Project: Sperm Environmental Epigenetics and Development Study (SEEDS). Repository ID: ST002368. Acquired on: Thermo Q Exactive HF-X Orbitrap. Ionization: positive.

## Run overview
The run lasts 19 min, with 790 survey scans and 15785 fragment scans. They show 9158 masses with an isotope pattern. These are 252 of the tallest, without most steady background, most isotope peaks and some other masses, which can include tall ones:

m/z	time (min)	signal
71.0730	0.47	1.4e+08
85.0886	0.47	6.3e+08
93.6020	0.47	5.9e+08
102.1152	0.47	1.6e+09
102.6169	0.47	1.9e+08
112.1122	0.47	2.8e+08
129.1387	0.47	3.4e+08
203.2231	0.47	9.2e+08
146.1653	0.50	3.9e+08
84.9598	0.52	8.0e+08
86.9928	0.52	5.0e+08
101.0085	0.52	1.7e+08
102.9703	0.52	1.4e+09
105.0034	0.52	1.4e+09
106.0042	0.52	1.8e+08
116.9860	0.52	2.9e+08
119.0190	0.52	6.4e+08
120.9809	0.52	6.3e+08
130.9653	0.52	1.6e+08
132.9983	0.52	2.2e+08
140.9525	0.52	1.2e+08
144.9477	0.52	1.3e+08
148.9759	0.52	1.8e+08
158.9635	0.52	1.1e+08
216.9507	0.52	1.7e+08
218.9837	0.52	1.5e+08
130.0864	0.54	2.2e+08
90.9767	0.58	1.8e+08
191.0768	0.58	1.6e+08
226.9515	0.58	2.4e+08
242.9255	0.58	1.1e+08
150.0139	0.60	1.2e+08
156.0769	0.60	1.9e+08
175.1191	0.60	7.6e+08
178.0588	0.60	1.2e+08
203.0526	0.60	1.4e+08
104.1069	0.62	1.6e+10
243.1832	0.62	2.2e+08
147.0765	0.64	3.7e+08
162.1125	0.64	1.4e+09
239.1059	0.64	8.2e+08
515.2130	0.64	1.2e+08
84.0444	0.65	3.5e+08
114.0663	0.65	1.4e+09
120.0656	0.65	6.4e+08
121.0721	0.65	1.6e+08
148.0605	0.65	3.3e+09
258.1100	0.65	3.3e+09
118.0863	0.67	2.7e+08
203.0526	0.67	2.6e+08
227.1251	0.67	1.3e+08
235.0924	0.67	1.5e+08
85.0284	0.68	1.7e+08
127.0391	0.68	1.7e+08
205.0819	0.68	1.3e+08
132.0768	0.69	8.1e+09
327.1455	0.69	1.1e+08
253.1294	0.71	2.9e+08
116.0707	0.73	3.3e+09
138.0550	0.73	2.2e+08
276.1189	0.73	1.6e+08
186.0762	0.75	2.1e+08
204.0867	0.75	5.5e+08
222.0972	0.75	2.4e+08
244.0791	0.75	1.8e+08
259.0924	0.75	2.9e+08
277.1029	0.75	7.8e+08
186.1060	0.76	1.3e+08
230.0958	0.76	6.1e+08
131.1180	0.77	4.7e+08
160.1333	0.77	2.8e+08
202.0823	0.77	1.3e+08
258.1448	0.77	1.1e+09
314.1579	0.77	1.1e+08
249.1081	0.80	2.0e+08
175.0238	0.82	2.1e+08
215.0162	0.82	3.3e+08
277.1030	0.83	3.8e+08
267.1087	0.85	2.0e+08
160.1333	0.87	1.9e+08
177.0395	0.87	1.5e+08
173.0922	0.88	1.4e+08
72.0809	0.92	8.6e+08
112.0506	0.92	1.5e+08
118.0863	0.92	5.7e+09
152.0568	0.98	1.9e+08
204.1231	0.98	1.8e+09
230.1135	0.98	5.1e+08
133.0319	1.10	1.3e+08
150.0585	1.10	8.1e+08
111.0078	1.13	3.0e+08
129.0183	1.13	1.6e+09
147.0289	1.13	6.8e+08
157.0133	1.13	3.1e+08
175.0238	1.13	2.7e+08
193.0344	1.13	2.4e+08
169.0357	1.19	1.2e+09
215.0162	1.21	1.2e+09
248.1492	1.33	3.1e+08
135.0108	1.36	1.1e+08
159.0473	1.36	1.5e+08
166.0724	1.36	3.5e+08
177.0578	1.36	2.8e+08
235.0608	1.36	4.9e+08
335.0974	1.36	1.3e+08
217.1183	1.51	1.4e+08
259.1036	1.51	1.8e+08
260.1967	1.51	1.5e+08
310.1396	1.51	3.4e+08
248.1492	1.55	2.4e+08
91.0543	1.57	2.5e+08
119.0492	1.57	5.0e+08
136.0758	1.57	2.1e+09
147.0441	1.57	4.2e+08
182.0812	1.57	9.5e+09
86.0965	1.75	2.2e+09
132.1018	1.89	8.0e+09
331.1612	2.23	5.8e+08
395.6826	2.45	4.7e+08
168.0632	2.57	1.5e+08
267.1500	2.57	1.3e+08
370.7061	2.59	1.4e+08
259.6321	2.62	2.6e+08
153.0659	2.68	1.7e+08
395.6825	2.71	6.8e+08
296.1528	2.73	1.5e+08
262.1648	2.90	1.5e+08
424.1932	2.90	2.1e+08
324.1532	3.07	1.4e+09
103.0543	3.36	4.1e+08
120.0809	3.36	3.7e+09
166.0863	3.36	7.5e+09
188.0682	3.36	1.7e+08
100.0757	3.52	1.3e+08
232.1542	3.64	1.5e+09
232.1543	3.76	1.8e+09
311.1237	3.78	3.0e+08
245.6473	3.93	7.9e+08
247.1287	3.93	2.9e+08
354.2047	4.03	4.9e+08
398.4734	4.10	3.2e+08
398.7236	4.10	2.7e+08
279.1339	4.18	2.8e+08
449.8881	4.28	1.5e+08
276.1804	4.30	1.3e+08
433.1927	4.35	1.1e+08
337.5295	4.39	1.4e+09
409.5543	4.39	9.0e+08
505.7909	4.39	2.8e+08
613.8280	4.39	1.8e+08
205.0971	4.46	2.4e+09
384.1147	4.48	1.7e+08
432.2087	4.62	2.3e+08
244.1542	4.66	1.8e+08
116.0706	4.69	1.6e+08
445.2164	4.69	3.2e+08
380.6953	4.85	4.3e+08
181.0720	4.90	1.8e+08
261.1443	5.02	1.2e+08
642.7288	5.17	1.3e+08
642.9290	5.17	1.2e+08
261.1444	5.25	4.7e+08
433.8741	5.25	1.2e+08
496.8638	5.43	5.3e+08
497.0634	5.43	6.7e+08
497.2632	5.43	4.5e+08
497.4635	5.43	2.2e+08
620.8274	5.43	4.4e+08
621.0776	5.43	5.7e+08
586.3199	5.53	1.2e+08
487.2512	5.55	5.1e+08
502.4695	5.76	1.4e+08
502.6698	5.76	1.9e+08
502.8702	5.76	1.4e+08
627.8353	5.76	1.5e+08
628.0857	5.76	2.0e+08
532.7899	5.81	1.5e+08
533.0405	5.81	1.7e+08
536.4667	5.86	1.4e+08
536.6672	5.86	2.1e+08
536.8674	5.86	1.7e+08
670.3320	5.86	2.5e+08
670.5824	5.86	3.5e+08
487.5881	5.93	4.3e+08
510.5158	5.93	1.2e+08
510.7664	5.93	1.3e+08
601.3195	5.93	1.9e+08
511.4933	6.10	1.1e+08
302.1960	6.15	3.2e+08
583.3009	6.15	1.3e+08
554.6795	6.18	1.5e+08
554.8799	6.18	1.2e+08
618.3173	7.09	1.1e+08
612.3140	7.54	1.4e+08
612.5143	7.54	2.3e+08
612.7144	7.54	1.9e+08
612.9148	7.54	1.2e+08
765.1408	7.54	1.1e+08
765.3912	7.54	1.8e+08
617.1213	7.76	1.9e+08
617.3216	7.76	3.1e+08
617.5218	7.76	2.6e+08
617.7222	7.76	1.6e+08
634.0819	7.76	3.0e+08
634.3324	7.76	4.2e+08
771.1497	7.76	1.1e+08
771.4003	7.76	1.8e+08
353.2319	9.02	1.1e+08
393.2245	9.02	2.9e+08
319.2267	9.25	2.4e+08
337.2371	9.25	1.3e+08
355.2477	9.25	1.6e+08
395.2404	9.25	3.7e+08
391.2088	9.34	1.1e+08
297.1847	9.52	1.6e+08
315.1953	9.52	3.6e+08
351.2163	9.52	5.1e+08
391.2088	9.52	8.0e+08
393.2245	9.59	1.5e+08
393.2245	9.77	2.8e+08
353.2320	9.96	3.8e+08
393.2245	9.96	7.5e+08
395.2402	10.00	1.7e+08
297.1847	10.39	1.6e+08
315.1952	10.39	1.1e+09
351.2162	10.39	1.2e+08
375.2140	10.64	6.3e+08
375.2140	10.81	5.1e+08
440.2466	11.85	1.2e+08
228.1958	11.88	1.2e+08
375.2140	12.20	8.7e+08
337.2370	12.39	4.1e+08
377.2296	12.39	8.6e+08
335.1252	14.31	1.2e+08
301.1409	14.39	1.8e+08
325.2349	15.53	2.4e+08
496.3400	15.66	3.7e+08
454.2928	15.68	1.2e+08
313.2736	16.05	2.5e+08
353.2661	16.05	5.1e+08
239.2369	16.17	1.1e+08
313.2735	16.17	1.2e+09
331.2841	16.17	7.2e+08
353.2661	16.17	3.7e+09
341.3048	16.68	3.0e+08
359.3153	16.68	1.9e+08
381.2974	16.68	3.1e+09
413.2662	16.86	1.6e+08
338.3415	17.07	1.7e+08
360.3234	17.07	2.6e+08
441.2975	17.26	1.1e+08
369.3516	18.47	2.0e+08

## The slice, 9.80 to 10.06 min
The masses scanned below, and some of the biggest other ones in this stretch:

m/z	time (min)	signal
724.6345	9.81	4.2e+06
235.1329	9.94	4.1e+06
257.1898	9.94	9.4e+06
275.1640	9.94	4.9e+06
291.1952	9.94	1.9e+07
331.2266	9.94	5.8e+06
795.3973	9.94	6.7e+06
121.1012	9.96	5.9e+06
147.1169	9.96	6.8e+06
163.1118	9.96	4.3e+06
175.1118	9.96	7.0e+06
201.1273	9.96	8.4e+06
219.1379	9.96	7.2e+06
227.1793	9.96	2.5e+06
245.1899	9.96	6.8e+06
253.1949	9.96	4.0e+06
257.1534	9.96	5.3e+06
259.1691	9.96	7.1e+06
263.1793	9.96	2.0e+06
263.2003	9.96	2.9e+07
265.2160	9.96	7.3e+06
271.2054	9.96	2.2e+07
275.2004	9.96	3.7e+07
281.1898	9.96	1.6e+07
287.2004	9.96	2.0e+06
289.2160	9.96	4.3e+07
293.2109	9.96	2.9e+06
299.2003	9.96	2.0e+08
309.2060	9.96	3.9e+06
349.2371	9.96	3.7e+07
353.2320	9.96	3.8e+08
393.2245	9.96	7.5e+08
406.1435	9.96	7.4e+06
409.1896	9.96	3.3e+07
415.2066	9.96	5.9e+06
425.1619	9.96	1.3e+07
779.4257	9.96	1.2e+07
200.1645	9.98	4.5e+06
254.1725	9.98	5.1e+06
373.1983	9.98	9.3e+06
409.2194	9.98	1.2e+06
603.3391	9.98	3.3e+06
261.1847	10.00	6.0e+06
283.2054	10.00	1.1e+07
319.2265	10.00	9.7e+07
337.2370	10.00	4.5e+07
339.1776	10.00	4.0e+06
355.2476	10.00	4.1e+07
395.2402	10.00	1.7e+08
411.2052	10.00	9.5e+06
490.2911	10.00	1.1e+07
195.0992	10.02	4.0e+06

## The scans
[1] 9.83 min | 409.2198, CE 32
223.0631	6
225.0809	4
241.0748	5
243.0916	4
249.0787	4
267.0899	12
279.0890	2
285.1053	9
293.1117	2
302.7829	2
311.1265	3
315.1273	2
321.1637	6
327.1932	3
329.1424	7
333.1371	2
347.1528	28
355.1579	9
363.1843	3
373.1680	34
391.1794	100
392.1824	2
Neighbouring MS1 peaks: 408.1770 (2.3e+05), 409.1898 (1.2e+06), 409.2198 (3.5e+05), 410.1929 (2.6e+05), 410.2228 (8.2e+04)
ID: Best ion formula, uncertain: C20H34NaO7+. This ion alone may not settle the call. The spectrum may be mixed.

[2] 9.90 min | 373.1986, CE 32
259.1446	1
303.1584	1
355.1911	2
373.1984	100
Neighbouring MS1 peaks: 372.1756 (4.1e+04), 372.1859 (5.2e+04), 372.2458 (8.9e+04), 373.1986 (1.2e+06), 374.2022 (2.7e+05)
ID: Ion C20H30NaO5+, likely [M+Na]+ of C20H30O5; structure open.

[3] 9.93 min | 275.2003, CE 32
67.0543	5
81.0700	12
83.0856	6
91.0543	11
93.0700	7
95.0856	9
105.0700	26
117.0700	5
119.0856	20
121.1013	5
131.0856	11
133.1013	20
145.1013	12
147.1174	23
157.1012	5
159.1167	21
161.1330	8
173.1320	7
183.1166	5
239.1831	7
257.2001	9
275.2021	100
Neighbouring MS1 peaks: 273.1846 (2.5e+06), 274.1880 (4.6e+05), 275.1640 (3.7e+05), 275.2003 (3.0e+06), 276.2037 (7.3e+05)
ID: Ion formula C18H27O2+; adduct and structure open. Confidence 1.00. Likely class: Fatty Acyls.
Peaks: 275.2021 C18H27O2+ (precursor); 173.1320 C13H17+ loss of C5H10O2; 161.1330 C12H17+ loss of C6H10O2; 159.1167 C12H15+ loss of C6H12O2; 157.1012 C12H13+ loss of C6H14O2; 147.1174 C11H15+ loss of C7H12O2; 145.1013 C11H13+ loss of C7H14O2; 133.1013 C10H13+ loss of C8H14O2; 131.0856 C10H11+ loss of C8H16O2; 121.1013 C9H13+ loss of C9H14O2; 119.0856 C9H11+ loss of C9H16O2; 117.0700 C9H9+ loss of C9H18O2; 105.0700 C8H9+ loss of C10H18O2; 95.0856 C7H11+ loss of C11H16O2; 93.0700 C7H9+ loss of C11H18O2; 91.0543 C7H7+ loss of C11H20O2; 83.0856 C6H11+ loss of C12H16O2; 81.0700 C6H9+ loss of C12H18O2; 67.0543 C5H7+

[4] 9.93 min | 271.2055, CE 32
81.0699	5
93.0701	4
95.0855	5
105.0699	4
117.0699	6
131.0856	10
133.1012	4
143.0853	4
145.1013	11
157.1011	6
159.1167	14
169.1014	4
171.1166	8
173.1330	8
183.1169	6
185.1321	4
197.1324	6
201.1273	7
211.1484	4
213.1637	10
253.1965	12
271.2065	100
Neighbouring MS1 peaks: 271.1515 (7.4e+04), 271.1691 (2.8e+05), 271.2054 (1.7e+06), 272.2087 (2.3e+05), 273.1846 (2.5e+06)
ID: Ion formula C19H27O+; adduct and structure open. Confidence 1.00. Likely class: Steroids and steroid derivatives.
Peaks: 271.2065 C19H27O+ (precursor); 213.1637 C16H21+ loss of C3H6O; 211.1484 C16H19+ loss of C3H8O; 201.1273 C14H17O+ loss of C5H10; 197.1324 C15H17+ loss of C4H10O; 185.1321 C14H17+ loss of C5H10O; 183.1169 C14H15+ loss of C5H12O; 173.1330 C13H17+ loss of C6H10O; 171.1166 C13H15+ loss of C6H12O; 169.1014 C13H13+ loss of C6H14O; 159.1167 C12H15+ loss of C7H12O; 157.1011 C12H13+ loss of C7H14O; 145.1013 C11H13+ loss of C8H14O; 143.0853 C11H11+ loss of C8H16O; 133.1012 C10H13+ loss of C9H14O; 131.0856 C10H11+ loss of C9H16O; 117.0699 C9H9+ loss of C10H18O; 105.0699 C8H9+ loss of C11H18O; 95.0855 C7H11+ loss of C12H16O; 93.0701 C7H9+ loss of C12H18O; 81.0699 C6H9+ loss of C13H18O

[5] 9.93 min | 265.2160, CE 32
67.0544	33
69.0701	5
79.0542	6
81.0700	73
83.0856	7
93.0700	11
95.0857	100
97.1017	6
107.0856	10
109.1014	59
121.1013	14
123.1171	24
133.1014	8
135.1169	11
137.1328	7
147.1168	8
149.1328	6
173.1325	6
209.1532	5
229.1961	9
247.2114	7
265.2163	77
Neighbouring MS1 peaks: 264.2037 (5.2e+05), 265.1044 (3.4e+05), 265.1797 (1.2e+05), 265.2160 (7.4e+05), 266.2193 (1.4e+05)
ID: Ion formula C17H29O2+; adduct and structure open. Confidence 1.00.
Peaks: 265.2163 C17H29O2+ (precursor); 229.1961 C17H25+ loss of 2 H2O; 209.1532 C13H21O2+ loss of C4H8; 149.1328 C11H17+ loss of C6H12O2; 147.1168 C11H15+ loss of C6H14O2; 137.1328 C10H17+ loss of C7H12O2; 135.1169 C10H15+ loss of C7H14O2; 133.1014 C10H13+ loss of C7H16O2; 123.1171 C9H15+ loss of C8H14O2; 121.1013 C9H13+ loss of C8H16O2; 109.1014 C8H13+ loss of C9H16O2; 107.0856 C8H11+ loss of C9H18O2; 97.1017 C7H13+ loss of C10H16O2; 95.0857 C7H11+ loss of C10H18O2; 93.0700 C7H9+ loss of C10H20O2; 83.0856 C6H11+ loss of C11H18O2; 81.0700 C6H9+ loss of C11H20O2; 79.0542 C6H7+ loss of C11H22O2; 69.0701 C5H9+ loss of C12H20O2; 67.0544 C5H7+ loss of C12H22O2

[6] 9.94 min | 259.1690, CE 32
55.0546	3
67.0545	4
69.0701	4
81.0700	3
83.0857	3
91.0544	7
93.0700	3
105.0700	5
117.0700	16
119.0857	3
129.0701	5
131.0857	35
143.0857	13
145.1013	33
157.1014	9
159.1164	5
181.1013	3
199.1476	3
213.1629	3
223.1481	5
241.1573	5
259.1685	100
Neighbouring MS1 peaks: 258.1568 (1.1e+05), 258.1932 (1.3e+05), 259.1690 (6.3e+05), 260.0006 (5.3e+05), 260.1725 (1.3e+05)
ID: Ion formula C17H23O2+; adduct and structure open. Confidence 1.00.
Peaks: 259.1685 C17H23O2+ (precursor); 223.1481 C17H19+ loss of 2 H2O; 199.1476 C15H19+ loss of C2H4O2; 181.1013 C14H13+; 159.1164 C12H15+ loss of C5H8O2; 157.1014 C12H13+ loss of C5H10O2; 145.1013 C11H13+ loss of C6H10O2; 143.0857 C11H11+ loss of C6H12O2; 131.0857 C10H11+ loss of C7H12O2; 129.0701 C10H9+ loss of C7H14O2; 119.0857 C9H11+ loss of C8H12O2; 117.0700 C9H9+ loss of C8H14O2; 105.0700 C8H9+ loss of C9H14O2; 93.0700 C7H9+ loss of C10H14O2; 91.0544 C7H7+ loss of C10H16O2; 83.0857 C6H11+ loss of C11H12O2; 81.0700 C6H9+ loss of C11H14O2; 69.0701 C5H9+ loss of C12H14O2; 67.0545 C5H7+ loss of C12H16O2; 55.0546 C4H7+

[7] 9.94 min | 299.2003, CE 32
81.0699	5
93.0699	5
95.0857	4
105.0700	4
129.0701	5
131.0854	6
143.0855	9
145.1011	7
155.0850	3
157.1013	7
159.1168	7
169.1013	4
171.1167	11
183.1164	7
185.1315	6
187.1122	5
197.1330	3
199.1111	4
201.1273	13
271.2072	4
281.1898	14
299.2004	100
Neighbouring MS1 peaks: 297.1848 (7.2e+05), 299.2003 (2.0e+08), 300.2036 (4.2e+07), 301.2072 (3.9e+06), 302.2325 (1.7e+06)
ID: Ion formula C20H27O2+; adduct and structure open. Confidence 1.00.
Peaks: 299.2004 C20H27O2+ (precursor); 281.1898 C20H25O+ loss of H2O; 201.1273 C14H17O+ loss of C6H10O; 199.1111 C14H15O+ loss of C6H12O; 197.1330 C15H17+ loss of C5H10O2; 187.1122 C13H15O+ loss of C7H12O; 183.1164 C14H15+ loss of C6H12O2; 171.1167 C13H15+ loss of C7H12O2; 169.1013 C13H13+ loss of C7H14O2; 159.1168 C12H15+ loss of C8H12O2; 157.1013 C12H13+ loss of C8H14O2; 155.0850 C12H11+ loss of C8H16O2; 145.1011 C11H13+ loss of C9H14O2; 143.0855 C11H11+ loss of C9H16O2; 131.0854 C10H11+ loss of C10H16O2; 129.0701 C10H9+ loss of C10H18O2; 105.0700 C8H9+ loss of C12H18O2; 95.0857 C7H11+; 93.0699 C7H9+; 81.0699 C6H9+

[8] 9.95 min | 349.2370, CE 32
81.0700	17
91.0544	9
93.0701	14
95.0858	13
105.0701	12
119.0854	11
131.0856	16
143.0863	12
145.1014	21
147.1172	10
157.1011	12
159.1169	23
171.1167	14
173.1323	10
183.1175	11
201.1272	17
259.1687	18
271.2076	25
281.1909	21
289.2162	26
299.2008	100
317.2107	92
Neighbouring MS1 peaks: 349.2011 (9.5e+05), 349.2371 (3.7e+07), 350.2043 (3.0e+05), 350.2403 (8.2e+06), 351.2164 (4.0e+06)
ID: Ion formula C21H33O4+; adduct and structure open. Confidence 1.00.
Peaks: 317.2107 C20H29O3+ loss of CH4O; 299.2008 C20H27O2+; 289.2162 C19H29O2+ loss of C2H4O2; 281.1909 C20H25O+; 259.1687 C17H23O2+ loss of C4H10O2; 201.1272 C14H17O+ loss of C7H16O3; 183.1175 C14H15+; 173.1323 C13H17+ loss of C8H16O4; 171.1167 C13H15+ loss of C8H18O4; 159.1169 C12H15+ loss of C9H18O4; 157.1011 C12H13+ loss of C9H20O4; 147.1172 C11H15+; 145.1014 C11H13+; 143.0863 C11H11+; 131.0856 C10H11+; 119.0854 C9H11+; 105.0701 C8H9+; 95.0858 C7H11+; 93.0701 C7H9+; 91.0544 C7H7+; 81.0700 C6H9+

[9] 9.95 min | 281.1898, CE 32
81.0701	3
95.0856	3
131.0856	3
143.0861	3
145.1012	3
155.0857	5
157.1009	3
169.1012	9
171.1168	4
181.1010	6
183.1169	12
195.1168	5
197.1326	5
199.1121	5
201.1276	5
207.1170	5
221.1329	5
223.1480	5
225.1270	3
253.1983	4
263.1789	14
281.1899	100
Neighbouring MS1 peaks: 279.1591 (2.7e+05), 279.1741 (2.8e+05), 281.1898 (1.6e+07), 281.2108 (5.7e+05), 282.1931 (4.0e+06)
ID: Ion formula C20H25O+; adduct and structure open. Confidence 0.99.
Peaks: 281.1899 C20H25O+ (precursor); 263.1789 C20H23+ loss of H2O; 225.1270 C16H17O+ loss of C4H8; 223.1480 C17H19+ loss of C3H6O; 221.1329 C17H17+ loss of C3H8O; 207.1170 C16H15+ loss of C4H10O; 201.1276 C14H17O+ loss of C6H8; 199.1121 C14H15O+ loss of C6H10; 197.1326 C15H17+ loss of C5H8O; 195.1168 C15H15+ loss of C5H10O; 183.1169 C14H15+ loss of C6H10O; 181.1010 C14H13+ loss of C6H12O; 171.1168 C13H15+ loss of C7H10O; 169.1012 C13H13+ loss of C7H12O; 157.1009 C12H13+ loss of C8H12O; 155.0857 C12H11+ loss of C8H14O; 145.1012 C11H13+ loss of C9H12O; 143.0861 C11H11+ loss of C9H14O; 131.0856 C10H11+ loss of C10H14O; 95.0856 C7H11+ loss of C13H14O; 81.0701 C6H9+

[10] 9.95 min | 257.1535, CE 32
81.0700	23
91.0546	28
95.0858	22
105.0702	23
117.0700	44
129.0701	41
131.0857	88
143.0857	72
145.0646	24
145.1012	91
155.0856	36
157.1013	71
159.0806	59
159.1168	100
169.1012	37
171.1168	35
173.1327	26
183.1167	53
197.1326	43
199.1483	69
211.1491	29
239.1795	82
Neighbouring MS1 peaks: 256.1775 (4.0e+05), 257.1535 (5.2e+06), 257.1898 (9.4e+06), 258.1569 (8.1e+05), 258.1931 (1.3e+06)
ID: Ion formula C17H21O2+; adduct and structure open. Confidence 1.00.
Peaks: 211.1491 C16H19+ loss of CH2O2; 199.1483 C15H19+ loss of C2H2O2; 197.1326 C15H17+ loss of C2H4O2; 183.1167 C14H15+ loss of C3H6O2; 173.1327 C13H17+ loss of C4H4O2; 171.1168 C13H15+ loss of C4H6O2; 169.1012 C13H13+ loss of C4H8O2; 159.1168 C12H15+ loss of C5H6O2; 159.0806 C11H11O+ loss of C6H10O; 157.1013 C12H13+ loss of C5H8O2; 155.0856 C12H11+ loss of C5H10O2; 145.1012 C11H13+ loss of C6H8O2; 145.0646 C10H9O+ loss of C7H12O; 143.0857 C11H11+ loss of C6H10O2; 131.0857 C10H11+ loss of C7H10O2; 129.0701 C10H9+ loss of C7H12O2; 117.0700 C9H9+ loss of C8H12O2; 105.0702 C8H9+ loss of C9H12O2; 95.0858 C7H11+ loss of C10H10O2; 91.0546 C7H7+ loss of C10H14O2; 81.0700 C6H9+ loss of C11H12O2

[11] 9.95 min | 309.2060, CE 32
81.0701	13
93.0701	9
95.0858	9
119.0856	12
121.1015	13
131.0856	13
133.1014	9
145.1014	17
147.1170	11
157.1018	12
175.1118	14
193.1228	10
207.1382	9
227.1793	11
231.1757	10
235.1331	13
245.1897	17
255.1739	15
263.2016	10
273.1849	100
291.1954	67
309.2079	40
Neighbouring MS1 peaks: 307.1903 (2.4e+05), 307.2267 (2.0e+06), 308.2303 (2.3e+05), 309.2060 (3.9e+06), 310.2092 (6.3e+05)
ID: Ion formula C18H29O4+; adduct and structure open. Confidence 1.00.
Peaks: 309.2079 C18H29O4+ (precursor); 291.1954 C18H27O3+ loss of H2O; 273.1849 C18H25O2+ loss of 2 H2O; 263.2016 C17H27O2+ loss of CH2O2; 255.1739 C18H23O+ loss of 3 H2O; 245.1897 C17H25O+ loss of CH2O2 + H2O; 235.1331 C14H19O3+ loss of C4H10O; 227.1793 C17H23+; 207.1382 C13H19O2+ loss of C5H10O2; 193.1228 C12H17O2+ loss of C6H12O2; 175.1118 C12H15O+ loss of C6H14O3; 157.1018 C12H13+; 147.1170 C11H15+ loss of C7H14O4; 145.1014 C11H13+ loss of C7H16O4; 133.1014 C10H13+ loss of C8H16O4; 131.0856 C10H11+ loss of C8H18O4; 121.1015 C9H13+ loss of C9H16O4; 119.0856 C9H11+ loss of C9H18O4; 95.0858 C7H11+; 93.0701 C7H9+; 81.0701 C6H9+

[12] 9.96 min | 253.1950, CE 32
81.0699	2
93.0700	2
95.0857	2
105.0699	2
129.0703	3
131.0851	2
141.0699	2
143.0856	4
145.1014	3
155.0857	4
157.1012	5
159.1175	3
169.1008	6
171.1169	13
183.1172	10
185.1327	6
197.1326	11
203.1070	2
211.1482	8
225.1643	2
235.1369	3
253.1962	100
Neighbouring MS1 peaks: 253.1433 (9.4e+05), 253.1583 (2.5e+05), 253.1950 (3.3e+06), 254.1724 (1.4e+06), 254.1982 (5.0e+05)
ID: Ion formula C19H25+; adduct and structure open. Confidence 1.00.
Peaks: 253.1962 C19H25+ (precursor); 225.1643 C17H21+ loss of C2H4; 211.1482 C16H19+ loss of C3H6; 197.1326 C15H17+ loss of C4H8; 185.1327 C14H17+ loss of C5H8; 183.1172 C14H15+ loss of C5H10; 171.1169 C13H15+ loss of C6H10; 169.1008 C13H13+ loss of C6H12; 159.1175 C12H15+ loss of C7H10; 157.1012 C12H13+ loss of C7H12; 155.0857 C12H11+ loss of C7H14; 145.1014 C11H13+ loss of C8H12; 143.0856 C11H11+ loss of C8H14; 141.0699 C11H9+ loss of C8H16; 131.0851 C10H11+ loss of C9H14; 129.0703 C10H9+ loss of C9H16; 105.0699 C8H9+ loss of C11H16; 95.0857 C7H11+ loss of C12H14; 93.0700 C7H9+ loss of C12H16; 81.0699 C6H9+ loss of C13H16

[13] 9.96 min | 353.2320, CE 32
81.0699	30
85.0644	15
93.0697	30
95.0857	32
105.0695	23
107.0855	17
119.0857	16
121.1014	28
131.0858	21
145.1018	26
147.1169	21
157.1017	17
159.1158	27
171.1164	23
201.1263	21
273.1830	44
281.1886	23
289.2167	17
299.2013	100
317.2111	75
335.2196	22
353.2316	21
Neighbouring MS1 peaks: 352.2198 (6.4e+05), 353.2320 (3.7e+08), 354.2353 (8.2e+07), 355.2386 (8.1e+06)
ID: Ion formula C20H33O5+; adduct and structure open. Confidence 1.00.
Peaks: 353.2316 C20H33O5+ (precursor); 317.2111 C20H29O3+ loss of 2 H2O; 299.2013 C20H27O2+ loss of 3 H2O; 289.2167 C19H29O2+ loss of CH2O2 + H2O; 171.1164 C13H15+; 157.1017 C12H13+; 147.1169 C11H15+; 145.1018 C11H13+; 131.0858 C10H11+; 121.1014 C9H13+; 119.0857 C9H11+; 107.0855 C8H11+; 105.0695 C8H9+; 95.0857 C7H11+; 93.0697 C7H9+; 85.0644 C5H9O+; 81.0699 C6H9+

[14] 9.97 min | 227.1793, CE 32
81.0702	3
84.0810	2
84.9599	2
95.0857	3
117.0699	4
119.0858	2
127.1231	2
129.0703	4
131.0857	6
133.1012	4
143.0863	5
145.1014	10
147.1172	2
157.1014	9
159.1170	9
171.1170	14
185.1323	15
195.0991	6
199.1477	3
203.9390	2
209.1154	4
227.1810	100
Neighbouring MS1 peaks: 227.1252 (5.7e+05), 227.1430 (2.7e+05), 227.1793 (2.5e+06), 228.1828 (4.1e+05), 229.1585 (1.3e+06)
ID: Comes out with scan 11, whose fragments include this mass, so it may be a piece broken off in the ion source. Without that clue: Mass differences fit C2H4 to 199.1477, C3H6 to 185.1323, C4H8 to 171.1170, C5H8 to 159.1170. By mass alone: 171.1170 C13H15+, 159.1170 C12H15+, 157.1014 C12H13+, 147.1172 C11H15+, 145.1014 C11H13+, 133.1012 C10H13+, 131.0857 C10H11+, 129.0703 C10H9+, 119.0858 C9H11+, 117.0699 C9H9+, 95.0857 C7H11+, 81.0702 C6H9+.

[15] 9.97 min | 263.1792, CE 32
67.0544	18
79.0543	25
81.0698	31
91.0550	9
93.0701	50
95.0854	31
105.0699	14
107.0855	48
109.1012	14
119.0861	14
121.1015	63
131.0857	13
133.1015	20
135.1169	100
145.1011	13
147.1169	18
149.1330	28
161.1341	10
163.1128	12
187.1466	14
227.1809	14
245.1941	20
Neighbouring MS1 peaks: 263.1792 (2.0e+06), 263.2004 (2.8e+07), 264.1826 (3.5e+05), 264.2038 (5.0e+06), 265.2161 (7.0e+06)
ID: Ion formula C20H23+; adduct and structure open. This ion alone may not settle the call. Confidence 0.97.
Peaks: 149.1330 C11H17+ loss of C9H6; 147.1169 C11H15+ loss of C9H8; 145.1011 C11H13+ loss of C9H10; 135.1169 C10H15+ loss of C10H8; 133.1015 C10H13+ loss of C10H10; 131.0857 C10H11+ loss of C10H12; 121.1015 C9H13+ loss of C11H10; 119.0861 C9H11+ loss of C11H12; 109.1012 C8H13+ loss of C12H10; 107.0855 C8H11+ loss of C12H12; 105.0699 C8H9+ loss of C12H14; 95.0854 C7H11+ loss of C13H12; 93.0701 C7H9+ loss of C13H14; 91.0550 C7H7+ loss of C13H16; 81.0698 C6H9+ loss of C14H14; 79.0543 C6H7+ loss of C14H16; 67.0544 C5H7+ loss of C15H16

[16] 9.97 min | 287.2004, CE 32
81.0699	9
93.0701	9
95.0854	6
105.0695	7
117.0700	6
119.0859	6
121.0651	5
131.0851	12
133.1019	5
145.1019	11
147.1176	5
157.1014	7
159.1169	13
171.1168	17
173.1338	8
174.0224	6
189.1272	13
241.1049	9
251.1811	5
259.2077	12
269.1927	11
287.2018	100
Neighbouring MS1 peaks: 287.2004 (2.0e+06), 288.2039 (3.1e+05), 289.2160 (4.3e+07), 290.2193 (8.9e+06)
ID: Ion formula C19H27O2+; adduct and structure open. Confidence 1.00.
Peaks: 287.2018 C19H27O2+ (precursor); 189.1272 C13H17O+ loss of C6H10O; 171.1168 C13H15+ loss of C6H12O2; 159.1169 C12H15+ loss of C7H12O2; 157.1014 C12H13+ loss of C7H14O2; 147.1176 C11H15+ loss of C8H12O2; 145.1019 C11H13+ loss of C8H14O2; 133.1019 C10H13+ loss of C9H14O2; 131.0851 C10H11+ loss of C9H16O2; 121.0651 C8H9O+ loss of C11H18O; 119.0859 C9H11+ loss of C10H16O2; 117.0700 C9H9+ loss of C10H18O2; 105.0695 C8H9+ loss of C11H18O2; 95.0854 C7H11+ loss of C12H16O2; 93.0701 C7H9+ loss of C12H18O2; 81.0699 C6H9+

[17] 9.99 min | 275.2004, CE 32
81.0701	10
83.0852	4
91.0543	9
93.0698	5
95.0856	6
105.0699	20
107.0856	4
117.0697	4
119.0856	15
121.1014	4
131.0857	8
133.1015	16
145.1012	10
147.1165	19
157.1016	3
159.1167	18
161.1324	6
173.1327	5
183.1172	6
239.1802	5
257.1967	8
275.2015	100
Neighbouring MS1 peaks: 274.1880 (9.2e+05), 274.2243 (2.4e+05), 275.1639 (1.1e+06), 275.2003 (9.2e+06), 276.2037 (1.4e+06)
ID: Ion formula C18H27O2+; adduct and structure open. Confidence 1.00. Likely class: Fatty Acyls.
Peaks: 275.2015 C18H27O2+ (precursor); 239.1802 C18H23+ loss of 2 H2O; 173.1327 C13H17+ loss of C5H10O2; 161.1324 C12H17+ loss of C6H10O2; 159.1167 C12H15+ loss of C6H12O2; 157.1016 C12H13+ loss of C6H14O2; 147.1165 C11H15+ loss of C7H12O2; 145.1012 C11H13+ loss of C7H14O2; 133.1015 C10H13+ loss of C8H14O2; 131.0857 C10H11+ loss of C8H16O2; 121.1014 C9H13+ loss of C9H14O2; 119.0856 C9H11+ loss of C9H16O2; 117.0697 C9H9+ loss of C9H18O2; 107.0856 C8H11+ loss of C10H16O2; 105.0699 C8H9+ loss of C10H18O2; 95.0856 C7H11+ loss of C11H16O2; 93.0698 C7H9+ loss of C11H18O2; 91.0543 C7H7+ loss of C11H20O2; 83.0852 C6H11+ loss of C12H16O2; 81.0701 C6H9+ loss of C12H18O2

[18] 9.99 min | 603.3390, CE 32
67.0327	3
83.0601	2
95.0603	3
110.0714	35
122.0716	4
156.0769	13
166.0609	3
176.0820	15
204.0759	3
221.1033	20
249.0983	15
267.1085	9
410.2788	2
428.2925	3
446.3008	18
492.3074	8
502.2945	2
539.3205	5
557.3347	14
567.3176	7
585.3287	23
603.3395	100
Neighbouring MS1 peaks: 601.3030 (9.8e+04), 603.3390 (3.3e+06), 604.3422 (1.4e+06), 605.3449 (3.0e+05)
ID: Best ion formula, uncertain: C31H47N4O8+. Confidence 0.78.
Peaks: 603.3395 C31H47N4O8+ (precursor); 585.3287 C31H45N4O7+ loss of H2O; 567.3176 C31H43N4O6+ loss of 2 H2O; 557.3347 C30H45N4O6+ loss of CH2O2; 539.3205 C27H45N3O8+•; 492.3074 C26H42N3O6+ loss of C5H5NO2; 446.3008 C25H40N3O4+ loss of C6H7NO4; 249.0983 C11H13N4O3+; 221.1033 C10H13N4O2+; 204.0759 C10H10N3O2+; 176.0820 C9H10N3O+; 166.0609 C7H8N3O2+; 156.0769 C6H10N3O2+; 122.0716 C6H8N3+; 110.0714 C5H8N3+; 95.0603 C5H7N2+; 83.0601 C4H7N2+

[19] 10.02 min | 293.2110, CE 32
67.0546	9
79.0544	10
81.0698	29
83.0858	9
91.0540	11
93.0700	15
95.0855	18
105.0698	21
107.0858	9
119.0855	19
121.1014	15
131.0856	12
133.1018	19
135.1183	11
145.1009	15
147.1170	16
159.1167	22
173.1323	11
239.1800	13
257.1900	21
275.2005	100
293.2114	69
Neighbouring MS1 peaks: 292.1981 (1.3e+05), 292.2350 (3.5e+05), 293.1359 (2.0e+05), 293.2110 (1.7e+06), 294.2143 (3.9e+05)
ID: Ion formula C18H29O3+; adduct and structure open. Confidence 0.99.
Peaks: 293.2114 C18H29O3+ (precursor); 275.2005 C18H27O2+ loss of H2O; 257.1900 C18H25O+ loss of 2 H2O; 239.1800 C18H23+ loss of 3 H2O; 173.1323 C13H17+ loss of C5H12O3; 159.1167 C12H15+ loss of C6H14O3; 147.1170 C11H15+ loss of C7H14O3; 145.1009 C11H13+ loss of C7H16O3; 133.1018 C10H13+ loss of C8H16O3; 131.0856 C10H11+ loss of C8H18O3; 121.1014 C9H13+ loss of C9H16O3; 119.0855 C9H11+ loss of C9H18O3; 107.0858 C8H11+ loss of C10H18O3; 105.0698 C8H9+ loss of C10H20O3; 95.0855 C7H11+ loss of C11H18O3; 93.0700 C7H9+; 91.0540 C7H7+; 83.0858 C6H11+; 81.0698 C6H9+; 79.0544 C6H7+; 67.0546 C5H7+

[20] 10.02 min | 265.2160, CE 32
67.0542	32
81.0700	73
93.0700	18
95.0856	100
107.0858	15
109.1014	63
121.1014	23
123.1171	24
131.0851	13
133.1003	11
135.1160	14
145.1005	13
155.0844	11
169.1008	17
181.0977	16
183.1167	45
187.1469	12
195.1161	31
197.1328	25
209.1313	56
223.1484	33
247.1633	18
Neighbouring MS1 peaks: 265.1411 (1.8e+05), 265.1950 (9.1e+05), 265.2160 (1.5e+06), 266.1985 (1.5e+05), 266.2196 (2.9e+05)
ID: Ion formula C17H29O2+; adduct and structure open. Confidence 1.00.
Peaks: 145.1005 C11H13+; 135.1160 C10H15+ loss of C7H14O2; 131.0851 C10H11+; 123.1171 C9H15+ loss of C8H14O2; 121.1014 C9H13+ loss of C8H16O2; 109.1014 C8H13+ loss of C9H16O2; 107.0858 C8H11+ loss of C9H18O2; 95.0856 C7H11+ loss of C10H18O2; 93.0700 C7H9+ loss of C10H20O2; 81.0700 C6H9+ loss of C11H20O2; 67.0542 C5H7+ loss of C12H22O2

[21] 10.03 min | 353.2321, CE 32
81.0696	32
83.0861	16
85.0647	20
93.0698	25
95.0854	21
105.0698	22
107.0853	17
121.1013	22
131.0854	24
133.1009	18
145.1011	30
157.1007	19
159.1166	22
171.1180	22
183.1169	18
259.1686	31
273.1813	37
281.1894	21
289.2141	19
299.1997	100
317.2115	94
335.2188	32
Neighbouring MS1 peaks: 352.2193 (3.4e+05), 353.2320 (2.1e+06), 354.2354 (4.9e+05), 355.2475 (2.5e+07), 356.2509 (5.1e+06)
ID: Ion formula C20H33O5+; adduct and structure open. Confidence 1.00.
Peaks: 317.2115 C20H29O3+ loss of 2 H2O; 299.1997 C20H27O2+ loss of 3 H2O; 281.1894 C20H25O+; 259.1686 C17H23O2+; 183.1169 C14H15+; 159.1166 C12H15+ loss of C8H18O5; 157.1007 C12H13+; 145.1011 C11H13+; 133.1009 C10H13+; 131.0854 C10H11+; 121.1013 C9H13+; 107.0853 C8H11+; 105.0698 C8H9+; 95.0854 C7H11+; 93.0698 C7H9+; 85.0647 C5H9O+; 83.0861 C6H11+; 81.0696 C6H9+

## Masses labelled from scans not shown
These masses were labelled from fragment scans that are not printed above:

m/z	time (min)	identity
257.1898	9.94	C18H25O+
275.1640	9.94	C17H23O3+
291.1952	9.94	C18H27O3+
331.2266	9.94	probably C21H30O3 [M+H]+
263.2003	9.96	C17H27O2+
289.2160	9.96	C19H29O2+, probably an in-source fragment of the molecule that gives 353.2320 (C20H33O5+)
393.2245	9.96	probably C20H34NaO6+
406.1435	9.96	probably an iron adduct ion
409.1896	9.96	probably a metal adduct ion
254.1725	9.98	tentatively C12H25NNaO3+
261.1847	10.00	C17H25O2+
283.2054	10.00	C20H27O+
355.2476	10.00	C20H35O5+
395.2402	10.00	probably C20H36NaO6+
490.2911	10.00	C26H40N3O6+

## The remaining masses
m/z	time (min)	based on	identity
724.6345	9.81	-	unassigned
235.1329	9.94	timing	probably an in-source fragment of the molecule that gives 309.2060 (C18H29O4+)
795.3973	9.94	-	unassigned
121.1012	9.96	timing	probably an in-source fragment of the molecule that gives 353.2320 (C20H33O5+)
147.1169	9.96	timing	probably an in-source fragment of the molecule that gives 353.2320 (C20H33O5+)
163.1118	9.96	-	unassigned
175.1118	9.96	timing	probably an in-source fragment of the molecule that gives 309.2060 (C18H29O4+)
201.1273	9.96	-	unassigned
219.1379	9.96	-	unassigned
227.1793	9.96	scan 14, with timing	probably an in-source fragment of the molecule that gives 309.2060 (C18H29O4+)
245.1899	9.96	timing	probably an in-source fragment of the molecule that gives 309.2060 (C18H29O4+)
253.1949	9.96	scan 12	C19H25+
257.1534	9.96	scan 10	C17H21O2+
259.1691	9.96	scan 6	C17H23O2+
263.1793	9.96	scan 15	probably C20H23+
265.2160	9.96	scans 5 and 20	C17H29O2+
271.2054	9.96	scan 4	C19H27O+
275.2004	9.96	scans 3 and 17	C18H27O2+
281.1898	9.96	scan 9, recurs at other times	C20H25O+ (perhaps background, or a peak's tail)
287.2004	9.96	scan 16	C19H27O2+
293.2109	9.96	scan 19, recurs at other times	C18H29O3+ (perhaps background, or a peak's tail)
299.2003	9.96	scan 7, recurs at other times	C20H27O2+ (perhaps background, or a peak's tail)
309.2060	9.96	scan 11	C18H29O4+
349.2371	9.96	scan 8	C21H33O4+
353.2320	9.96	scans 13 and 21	C20H33O5+
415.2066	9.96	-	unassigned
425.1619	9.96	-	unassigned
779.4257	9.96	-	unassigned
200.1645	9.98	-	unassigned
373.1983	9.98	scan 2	probably C20H30O5 [M+Na]+
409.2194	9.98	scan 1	tentatively C20H34NaO7+ (the spectrum may be mixed)
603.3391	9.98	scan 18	tentatively C31H47N4O8+
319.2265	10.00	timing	probably [M+H-2H2O]+ of the molecule that gives 355.2476 (C20H34O5)
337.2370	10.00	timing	probably [M+H-H2O]+ of the molecule that gives 355.2476 (C20H34O5)
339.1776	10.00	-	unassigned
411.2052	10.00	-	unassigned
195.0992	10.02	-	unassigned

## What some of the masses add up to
- At 10.00 min, 3 masses probably come from one molecule, C20H34O5: 355.2476 [M+H]+, 337.2370 [M+H-H2O]+ and 319.2265 [M+H-2H2O]+.